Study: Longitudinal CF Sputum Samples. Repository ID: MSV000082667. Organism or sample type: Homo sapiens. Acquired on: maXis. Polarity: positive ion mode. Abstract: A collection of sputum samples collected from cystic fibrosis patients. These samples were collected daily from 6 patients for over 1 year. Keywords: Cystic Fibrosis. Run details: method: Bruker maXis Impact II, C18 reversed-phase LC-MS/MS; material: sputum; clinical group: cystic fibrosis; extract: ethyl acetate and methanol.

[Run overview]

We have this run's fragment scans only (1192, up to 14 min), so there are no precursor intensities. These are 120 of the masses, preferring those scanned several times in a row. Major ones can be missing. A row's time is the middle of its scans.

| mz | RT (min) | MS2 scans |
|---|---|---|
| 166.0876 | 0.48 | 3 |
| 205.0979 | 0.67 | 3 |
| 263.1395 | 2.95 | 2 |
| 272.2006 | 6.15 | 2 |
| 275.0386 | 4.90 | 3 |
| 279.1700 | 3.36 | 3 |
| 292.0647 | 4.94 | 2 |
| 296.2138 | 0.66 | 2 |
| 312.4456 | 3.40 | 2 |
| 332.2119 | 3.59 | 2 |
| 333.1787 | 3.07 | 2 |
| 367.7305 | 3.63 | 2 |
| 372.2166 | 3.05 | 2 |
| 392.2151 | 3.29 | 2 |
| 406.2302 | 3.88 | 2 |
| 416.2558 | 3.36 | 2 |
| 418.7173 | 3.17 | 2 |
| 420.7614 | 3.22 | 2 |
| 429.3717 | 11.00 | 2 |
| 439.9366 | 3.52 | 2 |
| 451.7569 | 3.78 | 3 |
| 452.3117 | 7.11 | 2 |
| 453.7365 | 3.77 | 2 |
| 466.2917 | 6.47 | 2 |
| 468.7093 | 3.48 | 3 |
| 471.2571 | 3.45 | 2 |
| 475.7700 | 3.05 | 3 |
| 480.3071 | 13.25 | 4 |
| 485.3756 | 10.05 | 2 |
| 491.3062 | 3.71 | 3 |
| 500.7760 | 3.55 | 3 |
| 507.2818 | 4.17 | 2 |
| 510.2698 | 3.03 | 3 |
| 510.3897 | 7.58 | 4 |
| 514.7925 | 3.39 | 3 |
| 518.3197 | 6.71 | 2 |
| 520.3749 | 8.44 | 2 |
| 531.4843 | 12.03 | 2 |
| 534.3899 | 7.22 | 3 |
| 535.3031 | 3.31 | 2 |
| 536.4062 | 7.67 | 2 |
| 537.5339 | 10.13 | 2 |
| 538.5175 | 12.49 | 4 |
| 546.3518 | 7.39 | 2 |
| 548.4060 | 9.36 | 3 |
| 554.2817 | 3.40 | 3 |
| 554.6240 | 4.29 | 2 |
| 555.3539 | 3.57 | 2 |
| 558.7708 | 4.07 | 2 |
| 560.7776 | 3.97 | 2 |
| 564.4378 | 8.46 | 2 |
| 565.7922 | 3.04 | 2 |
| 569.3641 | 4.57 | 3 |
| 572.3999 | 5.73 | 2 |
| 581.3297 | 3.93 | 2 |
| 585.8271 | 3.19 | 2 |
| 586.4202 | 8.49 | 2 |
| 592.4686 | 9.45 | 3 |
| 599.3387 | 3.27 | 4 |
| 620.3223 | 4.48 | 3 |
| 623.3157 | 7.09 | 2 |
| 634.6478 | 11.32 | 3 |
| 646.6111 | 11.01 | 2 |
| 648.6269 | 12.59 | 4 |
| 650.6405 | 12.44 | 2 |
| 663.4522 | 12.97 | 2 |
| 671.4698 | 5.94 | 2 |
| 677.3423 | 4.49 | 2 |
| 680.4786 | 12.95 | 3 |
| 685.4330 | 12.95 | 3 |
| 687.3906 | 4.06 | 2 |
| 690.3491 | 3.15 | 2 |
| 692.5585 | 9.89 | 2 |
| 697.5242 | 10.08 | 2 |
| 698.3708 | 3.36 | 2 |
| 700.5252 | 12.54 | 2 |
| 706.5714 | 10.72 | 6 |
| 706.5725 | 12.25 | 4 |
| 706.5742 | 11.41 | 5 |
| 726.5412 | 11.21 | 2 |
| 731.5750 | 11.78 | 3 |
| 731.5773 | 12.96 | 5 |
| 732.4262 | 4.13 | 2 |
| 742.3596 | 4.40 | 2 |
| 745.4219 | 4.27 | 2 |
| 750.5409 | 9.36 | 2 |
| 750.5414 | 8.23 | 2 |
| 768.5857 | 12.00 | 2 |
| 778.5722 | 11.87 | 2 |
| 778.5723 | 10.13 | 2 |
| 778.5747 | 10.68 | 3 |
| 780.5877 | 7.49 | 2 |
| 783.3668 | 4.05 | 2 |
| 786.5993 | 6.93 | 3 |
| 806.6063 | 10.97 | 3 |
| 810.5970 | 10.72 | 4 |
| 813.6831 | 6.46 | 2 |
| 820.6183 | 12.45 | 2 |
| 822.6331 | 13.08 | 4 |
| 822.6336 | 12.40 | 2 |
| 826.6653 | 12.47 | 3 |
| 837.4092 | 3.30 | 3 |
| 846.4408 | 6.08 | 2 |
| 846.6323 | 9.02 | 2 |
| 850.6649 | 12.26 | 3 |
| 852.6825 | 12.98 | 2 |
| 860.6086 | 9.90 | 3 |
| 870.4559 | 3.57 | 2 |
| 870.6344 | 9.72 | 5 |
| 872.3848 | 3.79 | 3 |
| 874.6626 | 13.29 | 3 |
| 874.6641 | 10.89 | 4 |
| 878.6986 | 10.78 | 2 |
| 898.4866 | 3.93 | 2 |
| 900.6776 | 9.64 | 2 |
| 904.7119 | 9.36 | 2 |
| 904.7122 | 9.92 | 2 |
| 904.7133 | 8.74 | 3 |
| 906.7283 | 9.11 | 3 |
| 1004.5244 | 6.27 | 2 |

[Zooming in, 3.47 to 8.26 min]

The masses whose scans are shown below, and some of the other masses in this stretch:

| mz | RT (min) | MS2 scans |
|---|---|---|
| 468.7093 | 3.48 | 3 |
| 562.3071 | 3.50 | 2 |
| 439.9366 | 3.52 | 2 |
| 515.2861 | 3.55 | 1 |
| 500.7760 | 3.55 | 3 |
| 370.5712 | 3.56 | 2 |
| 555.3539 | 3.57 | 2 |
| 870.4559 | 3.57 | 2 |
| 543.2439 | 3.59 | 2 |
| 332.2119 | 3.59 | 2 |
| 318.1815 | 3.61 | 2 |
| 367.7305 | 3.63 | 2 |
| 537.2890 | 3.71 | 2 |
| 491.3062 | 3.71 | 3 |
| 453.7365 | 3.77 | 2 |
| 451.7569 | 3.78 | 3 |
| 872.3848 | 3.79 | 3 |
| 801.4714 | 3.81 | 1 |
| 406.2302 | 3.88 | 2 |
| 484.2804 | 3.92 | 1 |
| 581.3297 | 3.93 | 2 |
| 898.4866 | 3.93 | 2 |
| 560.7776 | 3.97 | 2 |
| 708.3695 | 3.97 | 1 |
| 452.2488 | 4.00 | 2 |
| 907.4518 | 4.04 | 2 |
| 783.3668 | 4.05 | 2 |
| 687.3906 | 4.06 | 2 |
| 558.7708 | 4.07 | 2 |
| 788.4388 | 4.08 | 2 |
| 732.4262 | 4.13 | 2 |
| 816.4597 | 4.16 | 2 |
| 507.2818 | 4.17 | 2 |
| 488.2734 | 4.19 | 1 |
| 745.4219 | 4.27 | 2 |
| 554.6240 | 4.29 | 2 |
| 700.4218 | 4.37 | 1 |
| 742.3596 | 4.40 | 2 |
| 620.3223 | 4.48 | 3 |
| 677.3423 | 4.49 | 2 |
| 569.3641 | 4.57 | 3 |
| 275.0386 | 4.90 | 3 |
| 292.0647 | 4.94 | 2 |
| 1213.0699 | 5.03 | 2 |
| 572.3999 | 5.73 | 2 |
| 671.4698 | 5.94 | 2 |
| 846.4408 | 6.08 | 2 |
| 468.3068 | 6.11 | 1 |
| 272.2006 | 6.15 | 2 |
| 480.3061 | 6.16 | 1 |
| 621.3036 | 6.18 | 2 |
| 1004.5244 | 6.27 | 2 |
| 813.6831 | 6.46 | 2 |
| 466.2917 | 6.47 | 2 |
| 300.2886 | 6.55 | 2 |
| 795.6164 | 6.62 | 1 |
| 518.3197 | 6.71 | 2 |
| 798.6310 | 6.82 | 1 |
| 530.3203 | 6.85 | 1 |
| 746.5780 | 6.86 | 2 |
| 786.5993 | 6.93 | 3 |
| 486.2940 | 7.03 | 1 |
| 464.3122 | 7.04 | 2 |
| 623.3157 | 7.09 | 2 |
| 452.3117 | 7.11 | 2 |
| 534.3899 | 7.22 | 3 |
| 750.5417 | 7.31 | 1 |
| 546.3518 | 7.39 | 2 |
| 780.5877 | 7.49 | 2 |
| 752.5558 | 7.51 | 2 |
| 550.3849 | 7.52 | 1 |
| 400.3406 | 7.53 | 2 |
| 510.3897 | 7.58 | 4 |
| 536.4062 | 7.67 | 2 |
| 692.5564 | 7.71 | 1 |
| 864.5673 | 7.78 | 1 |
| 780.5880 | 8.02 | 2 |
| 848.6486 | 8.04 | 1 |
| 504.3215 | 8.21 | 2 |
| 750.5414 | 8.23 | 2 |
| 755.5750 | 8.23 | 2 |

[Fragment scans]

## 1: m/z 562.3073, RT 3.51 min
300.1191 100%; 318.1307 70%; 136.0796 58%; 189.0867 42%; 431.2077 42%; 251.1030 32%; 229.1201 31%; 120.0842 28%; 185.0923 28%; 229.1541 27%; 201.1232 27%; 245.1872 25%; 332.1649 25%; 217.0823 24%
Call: No annotation.

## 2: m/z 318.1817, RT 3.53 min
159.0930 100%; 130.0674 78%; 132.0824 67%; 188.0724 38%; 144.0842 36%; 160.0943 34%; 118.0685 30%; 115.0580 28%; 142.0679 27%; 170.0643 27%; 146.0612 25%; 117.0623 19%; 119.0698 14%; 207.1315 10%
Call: Composition C17H24N3O3+; not identified further. This scan alone may not settle the call. Much of the strong signal is not assigned to this ion.

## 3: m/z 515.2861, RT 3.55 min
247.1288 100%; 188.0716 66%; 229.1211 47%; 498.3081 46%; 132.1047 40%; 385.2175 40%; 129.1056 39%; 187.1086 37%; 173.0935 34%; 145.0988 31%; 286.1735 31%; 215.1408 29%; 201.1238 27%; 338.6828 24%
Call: No confident match or formula.

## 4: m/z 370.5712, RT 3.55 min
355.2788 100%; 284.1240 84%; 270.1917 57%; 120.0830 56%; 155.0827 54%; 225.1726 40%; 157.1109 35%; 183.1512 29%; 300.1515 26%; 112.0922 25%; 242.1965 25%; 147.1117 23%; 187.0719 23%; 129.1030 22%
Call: By mass alone: 147.1117 C6H15N2O2+.

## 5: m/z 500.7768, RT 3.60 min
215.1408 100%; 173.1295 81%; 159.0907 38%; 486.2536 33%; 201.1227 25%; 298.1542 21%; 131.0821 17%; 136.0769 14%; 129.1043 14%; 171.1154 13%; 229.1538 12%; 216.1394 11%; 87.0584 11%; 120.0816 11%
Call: By mass alone: 159.0907 C10H11N2+.

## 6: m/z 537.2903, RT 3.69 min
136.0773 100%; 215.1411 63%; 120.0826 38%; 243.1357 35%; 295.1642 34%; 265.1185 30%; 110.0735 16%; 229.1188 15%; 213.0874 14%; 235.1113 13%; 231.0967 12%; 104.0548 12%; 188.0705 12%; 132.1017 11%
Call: Ion formula probably C26H41N4O8+. Confidence 0.81.
Assigned peaks: 295.1642: C15H23N2O4+ | 265.1185: C13H17N2O4+ | 243.1357: C14H17N3O+• | 235.1113: C17H15O+ | 231.0967: C9H15N2O5+ | 229.1188: C10H17N2O4+ | 215.1411: C13H17N3+• | 213.0874: C9H13N2O4+ | 188.0705: C11H10NO2+ | 132.1017: C6H14NO2+

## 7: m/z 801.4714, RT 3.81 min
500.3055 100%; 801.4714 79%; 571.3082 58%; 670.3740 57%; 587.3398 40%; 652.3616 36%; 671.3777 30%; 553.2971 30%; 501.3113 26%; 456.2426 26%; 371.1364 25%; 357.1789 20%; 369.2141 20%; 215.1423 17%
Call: Ion formula probably C36H65N8O12+. Confidence 0.56.
Assigned peaks: 801.4714: precursor | 671.3777: C34H51N6O8+ | 215.1423: C15H19O+

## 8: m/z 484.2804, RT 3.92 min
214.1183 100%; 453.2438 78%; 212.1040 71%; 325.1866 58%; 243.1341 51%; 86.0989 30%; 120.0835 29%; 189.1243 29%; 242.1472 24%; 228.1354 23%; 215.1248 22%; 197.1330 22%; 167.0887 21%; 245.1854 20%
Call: No confident match or formula.

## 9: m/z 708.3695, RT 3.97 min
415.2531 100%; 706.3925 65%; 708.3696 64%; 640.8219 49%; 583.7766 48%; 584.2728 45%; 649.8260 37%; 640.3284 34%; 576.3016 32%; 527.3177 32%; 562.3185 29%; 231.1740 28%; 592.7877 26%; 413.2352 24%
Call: No annotation.

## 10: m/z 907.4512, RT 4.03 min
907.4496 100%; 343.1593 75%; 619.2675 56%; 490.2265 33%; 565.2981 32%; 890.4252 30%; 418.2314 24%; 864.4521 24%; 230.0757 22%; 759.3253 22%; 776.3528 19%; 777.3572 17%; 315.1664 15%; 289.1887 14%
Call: Neutral losses: NH3 to 890.4252.

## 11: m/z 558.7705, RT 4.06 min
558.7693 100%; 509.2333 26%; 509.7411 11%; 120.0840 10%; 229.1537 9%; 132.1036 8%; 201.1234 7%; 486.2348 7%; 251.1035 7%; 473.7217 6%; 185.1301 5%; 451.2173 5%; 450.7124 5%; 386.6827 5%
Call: No annotation.

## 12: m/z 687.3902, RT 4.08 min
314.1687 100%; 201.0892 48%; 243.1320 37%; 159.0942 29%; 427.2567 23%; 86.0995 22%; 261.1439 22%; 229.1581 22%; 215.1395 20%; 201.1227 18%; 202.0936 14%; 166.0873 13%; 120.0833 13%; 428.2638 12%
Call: C31H55N6O11+; most likely C31H54N6O11 as [M+H]+. No structure assigned. This scan alone may not settle the call. Confidence 0.91.
Assigned peaks: 428.2638: C22H38NO7+ | 427.2567: C22H37NO7+• | 229.1581: C16H21O+ | 215.1395: C10H19N2O3+ | 201.1227: C9H17N2O3+ | 201.0892: C11H11N3O+•

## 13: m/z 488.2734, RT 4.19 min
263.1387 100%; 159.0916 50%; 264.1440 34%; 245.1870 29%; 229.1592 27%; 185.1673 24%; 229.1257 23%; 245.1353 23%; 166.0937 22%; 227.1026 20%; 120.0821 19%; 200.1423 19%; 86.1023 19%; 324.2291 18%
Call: By mass alone: 159.0916 C10H11N2+.

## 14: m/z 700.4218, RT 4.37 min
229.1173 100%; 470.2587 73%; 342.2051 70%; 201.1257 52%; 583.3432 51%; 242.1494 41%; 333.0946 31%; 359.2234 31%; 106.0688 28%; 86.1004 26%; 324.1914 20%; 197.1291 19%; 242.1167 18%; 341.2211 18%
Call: Ion formula probably C32H58N7O10+. Confidence 0.68.
Assigned peaks: 470.2587: C21H36N5O7+ | 342.2051: C21H28NO3+ | 341.2211: C21H29N2O2+ | 242.1494: C11H20N3O3+ | 242.1167: C15H16NO2+ | 229.1173: C10H17N2O4+

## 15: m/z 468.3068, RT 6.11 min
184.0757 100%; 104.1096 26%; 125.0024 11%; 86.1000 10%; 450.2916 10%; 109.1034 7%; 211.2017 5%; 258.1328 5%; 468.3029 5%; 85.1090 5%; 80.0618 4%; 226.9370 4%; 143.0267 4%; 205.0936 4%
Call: Ion formula probably C22H47NO7P+. This scan alone may not settle the call. Confidence 0.90.
Assigned peaks: 468.3029: precursor | 184.0757: C12H10NO+

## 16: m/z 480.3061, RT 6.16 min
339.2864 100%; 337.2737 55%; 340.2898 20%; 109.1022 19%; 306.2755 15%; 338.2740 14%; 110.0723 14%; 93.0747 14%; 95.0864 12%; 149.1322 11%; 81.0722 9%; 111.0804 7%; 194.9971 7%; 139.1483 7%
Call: Composition C23H47NO7P+; not identified further.

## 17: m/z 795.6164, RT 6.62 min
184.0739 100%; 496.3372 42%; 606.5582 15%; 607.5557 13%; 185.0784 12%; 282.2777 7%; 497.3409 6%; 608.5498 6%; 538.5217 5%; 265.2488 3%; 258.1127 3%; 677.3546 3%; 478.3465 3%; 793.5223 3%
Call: Ion formula probably C42H88N2O9P+.

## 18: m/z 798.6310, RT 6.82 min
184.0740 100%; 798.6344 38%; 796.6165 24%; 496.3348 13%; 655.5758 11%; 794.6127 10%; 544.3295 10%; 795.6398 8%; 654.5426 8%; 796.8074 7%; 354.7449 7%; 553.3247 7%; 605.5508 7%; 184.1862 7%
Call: Lipid: PC O-38:3 (C46H88NO7P, [M+H]+). Only the total of carbons and double bonds is known.
Assigned peaks: 798.6344: precursor | 655.5758: C40H80O4P+ | 654.5426: C35H77NO7P+ | 605.5508: C39H73O4+

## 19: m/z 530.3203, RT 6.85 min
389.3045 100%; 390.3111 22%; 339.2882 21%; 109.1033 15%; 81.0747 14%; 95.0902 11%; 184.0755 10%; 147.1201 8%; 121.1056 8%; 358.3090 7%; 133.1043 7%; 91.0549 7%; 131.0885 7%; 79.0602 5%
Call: Ion formula probably C27H49NO7P+. Confidence 0.66.
Assigned peaks: 390.3111: C21H45NO3P+ | 389.3045: C25H41O3+ | 358.3090: C24H40NO+ | 339.2882: C21H39O3+ | 184.0755: C12H10NO+ | 91.0549: C7H7+

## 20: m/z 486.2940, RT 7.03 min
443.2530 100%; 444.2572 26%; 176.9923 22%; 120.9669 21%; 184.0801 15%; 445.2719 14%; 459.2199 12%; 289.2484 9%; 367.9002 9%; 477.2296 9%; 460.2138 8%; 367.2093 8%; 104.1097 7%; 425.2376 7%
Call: Composition C23H46NNaO6P+; not identified further. Confidence 0.96.
Assigned peaks: 445.2719: C23H42O6P+ | 443.2530: C21H41NaO6P+ | 289.2484: C18H34NaO+ | 176.9923: C3H7NaO5P+

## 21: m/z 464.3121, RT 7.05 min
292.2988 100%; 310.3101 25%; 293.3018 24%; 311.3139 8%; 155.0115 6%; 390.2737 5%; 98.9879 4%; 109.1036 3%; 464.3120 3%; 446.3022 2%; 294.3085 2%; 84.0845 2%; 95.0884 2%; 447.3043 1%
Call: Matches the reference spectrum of LPE O-18:2: C23H46NO6P, ion [M+H]+.
Assigned peaks: 464.3120: precursor | 446.3022: C23H45NO5P+ | 390.2737: C20H41NO4P+ | 310.3101: C20H40NO+ | 292.2988: C20H38N+

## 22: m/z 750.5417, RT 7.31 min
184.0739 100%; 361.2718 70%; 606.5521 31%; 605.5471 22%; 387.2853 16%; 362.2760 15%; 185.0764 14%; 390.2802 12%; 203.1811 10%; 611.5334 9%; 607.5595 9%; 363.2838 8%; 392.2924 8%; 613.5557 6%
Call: Composition C43H77NO7P+; not identified further. This scan alone may not settle the call.

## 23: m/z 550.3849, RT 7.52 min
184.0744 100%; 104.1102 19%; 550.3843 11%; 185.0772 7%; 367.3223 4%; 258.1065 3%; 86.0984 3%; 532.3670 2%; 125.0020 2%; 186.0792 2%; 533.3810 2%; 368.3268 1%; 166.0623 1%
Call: [M+H]+ of LPC 20:1, C28H56NO7P. Confidence 1.00.

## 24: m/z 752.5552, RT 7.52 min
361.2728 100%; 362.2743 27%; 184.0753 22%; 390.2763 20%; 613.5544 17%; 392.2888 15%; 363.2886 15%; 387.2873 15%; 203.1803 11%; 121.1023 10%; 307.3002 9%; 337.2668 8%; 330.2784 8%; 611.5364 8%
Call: Composition C41H80NNaO7P+; not identified further. Another ion of the same compound would help confirm this. Confidence 0.97.
Assigned peaks: 611.5364: C39H72NaO3+ | 363.2886: C23H39O3+ | 361.2728: C23H37O3+ | 330.2784: C22H36NO+ | 307.3002: C21H39O+ | 184.0753: C12H10NO+

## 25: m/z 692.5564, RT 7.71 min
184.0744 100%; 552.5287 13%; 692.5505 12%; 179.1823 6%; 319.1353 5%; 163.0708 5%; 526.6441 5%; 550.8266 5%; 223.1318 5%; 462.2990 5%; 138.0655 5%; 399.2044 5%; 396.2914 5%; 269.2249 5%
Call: Lipid: PC O-30:0 (C38H78NO7P, [M+H]+). Only the total of carbons and double bonds is known.
Assigned peaks: 692.5505: precursor | 269.2249: C20H29+ | 223.1318: C13H19O3+

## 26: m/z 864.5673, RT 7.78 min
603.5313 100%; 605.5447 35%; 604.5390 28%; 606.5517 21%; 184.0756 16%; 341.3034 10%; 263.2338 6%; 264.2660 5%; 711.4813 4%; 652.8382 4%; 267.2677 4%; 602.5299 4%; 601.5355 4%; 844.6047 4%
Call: Tentatively the lipid PI 36:2 (C45H83O13P, [M+H]+). What was isolated is the M+1 isotope of that ion. Confidence 0.68.

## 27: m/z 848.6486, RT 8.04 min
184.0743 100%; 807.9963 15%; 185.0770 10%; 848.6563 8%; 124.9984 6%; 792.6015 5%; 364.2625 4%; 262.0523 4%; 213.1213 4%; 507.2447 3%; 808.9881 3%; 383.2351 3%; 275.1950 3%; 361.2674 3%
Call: [M+H]+ of PC O-42:6, C50H90NO7P (rule-based lipid annotation).
Assigned peaks: 848.6563: precursor | 364.2625: C25H34NO+

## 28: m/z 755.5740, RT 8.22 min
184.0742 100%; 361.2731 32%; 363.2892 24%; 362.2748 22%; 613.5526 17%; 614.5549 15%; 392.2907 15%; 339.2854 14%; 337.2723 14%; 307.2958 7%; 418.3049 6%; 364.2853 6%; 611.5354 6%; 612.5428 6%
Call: Ion formula probably C43H81NO7P+. What was isolated is the M+1 isotope of that ion. Confidence 0.82.

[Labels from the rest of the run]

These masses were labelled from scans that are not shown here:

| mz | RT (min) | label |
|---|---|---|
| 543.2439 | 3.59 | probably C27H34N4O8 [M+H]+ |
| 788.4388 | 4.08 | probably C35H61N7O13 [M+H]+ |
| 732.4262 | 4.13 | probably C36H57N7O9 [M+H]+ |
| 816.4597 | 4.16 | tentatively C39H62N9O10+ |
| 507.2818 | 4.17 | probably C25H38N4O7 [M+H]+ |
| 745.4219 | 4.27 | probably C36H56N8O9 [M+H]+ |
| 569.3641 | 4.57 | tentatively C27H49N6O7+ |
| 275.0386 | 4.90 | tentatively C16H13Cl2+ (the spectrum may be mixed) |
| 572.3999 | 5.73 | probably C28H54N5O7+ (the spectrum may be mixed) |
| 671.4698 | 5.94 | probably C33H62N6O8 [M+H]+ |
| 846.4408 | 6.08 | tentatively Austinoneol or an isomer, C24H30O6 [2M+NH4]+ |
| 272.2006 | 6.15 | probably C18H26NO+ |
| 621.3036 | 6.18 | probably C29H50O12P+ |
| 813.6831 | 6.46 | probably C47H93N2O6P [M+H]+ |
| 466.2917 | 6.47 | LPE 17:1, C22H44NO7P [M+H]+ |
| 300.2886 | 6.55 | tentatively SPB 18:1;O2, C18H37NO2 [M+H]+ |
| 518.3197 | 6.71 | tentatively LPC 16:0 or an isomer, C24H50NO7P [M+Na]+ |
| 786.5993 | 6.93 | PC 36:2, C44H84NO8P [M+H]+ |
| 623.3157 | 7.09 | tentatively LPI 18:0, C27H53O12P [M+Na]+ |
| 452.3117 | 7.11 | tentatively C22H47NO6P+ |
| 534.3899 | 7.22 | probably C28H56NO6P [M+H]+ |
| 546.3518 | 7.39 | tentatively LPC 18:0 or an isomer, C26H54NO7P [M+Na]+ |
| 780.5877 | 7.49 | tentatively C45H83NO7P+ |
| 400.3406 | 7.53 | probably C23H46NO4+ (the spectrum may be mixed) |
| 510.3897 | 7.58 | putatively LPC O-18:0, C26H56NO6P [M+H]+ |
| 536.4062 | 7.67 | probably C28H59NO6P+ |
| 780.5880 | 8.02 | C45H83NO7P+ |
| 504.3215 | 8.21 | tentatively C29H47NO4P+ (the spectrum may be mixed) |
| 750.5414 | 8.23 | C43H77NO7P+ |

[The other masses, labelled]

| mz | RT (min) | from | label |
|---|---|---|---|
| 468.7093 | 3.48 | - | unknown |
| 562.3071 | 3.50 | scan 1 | unknown |
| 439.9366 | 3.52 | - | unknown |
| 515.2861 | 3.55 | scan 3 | unknown |
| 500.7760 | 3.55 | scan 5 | unknown |
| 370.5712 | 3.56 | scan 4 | unknown |
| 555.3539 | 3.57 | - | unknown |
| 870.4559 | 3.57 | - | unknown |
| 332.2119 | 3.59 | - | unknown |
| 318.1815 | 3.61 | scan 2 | probably C17H24N3O3+ (the spectrum may be mixed) |
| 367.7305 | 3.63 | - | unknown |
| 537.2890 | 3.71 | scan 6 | tentatively C26H41N4O8+ |
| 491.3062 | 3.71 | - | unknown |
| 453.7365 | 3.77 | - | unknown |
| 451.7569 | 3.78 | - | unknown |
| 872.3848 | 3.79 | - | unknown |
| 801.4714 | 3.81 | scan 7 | tentatively C36H65N8O12+ |
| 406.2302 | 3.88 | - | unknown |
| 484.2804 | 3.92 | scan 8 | unknown |
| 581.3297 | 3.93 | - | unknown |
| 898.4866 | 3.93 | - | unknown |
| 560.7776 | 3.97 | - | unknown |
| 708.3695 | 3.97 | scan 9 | unknown |
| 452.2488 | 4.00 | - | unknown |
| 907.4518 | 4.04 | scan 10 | unknown |
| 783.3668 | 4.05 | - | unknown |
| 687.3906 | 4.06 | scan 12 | probably C31H54N6O11 [M+H]+ |
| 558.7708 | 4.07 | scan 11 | unknown |
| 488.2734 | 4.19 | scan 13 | unknown |
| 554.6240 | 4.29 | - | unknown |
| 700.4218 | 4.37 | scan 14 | tentatively C32H58N7O10+ |
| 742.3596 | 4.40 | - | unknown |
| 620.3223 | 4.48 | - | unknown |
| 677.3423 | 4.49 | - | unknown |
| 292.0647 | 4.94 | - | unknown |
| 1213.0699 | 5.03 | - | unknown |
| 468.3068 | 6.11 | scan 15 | tentatively C22H47NO7P+ |
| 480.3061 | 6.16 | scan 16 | probably C23H47NO7P+ |
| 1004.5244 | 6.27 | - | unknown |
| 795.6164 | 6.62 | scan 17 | tentatively C42H88N2O9P+ |
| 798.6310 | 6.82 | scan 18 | PC O-38:3, C46H88NO7P [M+H]+ |
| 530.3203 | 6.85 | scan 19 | tentatively C27H49NO7P+ |
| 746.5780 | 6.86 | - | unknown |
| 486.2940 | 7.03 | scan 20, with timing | probably [M+Na]+ of the molecule that gives 464.3122 (putatively LPE O-18:2) |
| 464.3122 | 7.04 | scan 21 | putatively LPE O-18:2, C23H46NO6P [M+H]+ |
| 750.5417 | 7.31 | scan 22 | probably C43H77NO7P+ |
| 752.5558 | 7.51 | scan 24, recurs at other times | probably C41H80NNaO7P+ (perhaps background, or a peak's tail) |
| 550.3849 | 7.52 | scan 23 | LPC 20:1, C28H56NO7P [M+H]+ |
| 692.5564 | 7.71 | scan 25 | PC O-30:0, C38H78NO7P [M+H]+ |
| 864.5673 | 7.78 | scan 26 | perhaps an isotope peak of C45H84O13P+ |
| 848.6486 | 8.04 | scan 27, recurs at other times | PC O-42:6, C50H90NO7P [M+H]+ (perhaps background, or a peak's tail) |
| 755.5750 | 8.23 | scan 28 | perhaps an isotope peak of C43H81NO7P+ |

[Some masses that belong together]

- At 7.04 min, 2 masses probably come from one molecule, putatively LPE O-18:2 (C23H46NO6P): 464.3122 [M+H]+ and 486.2940 [M+Na]+.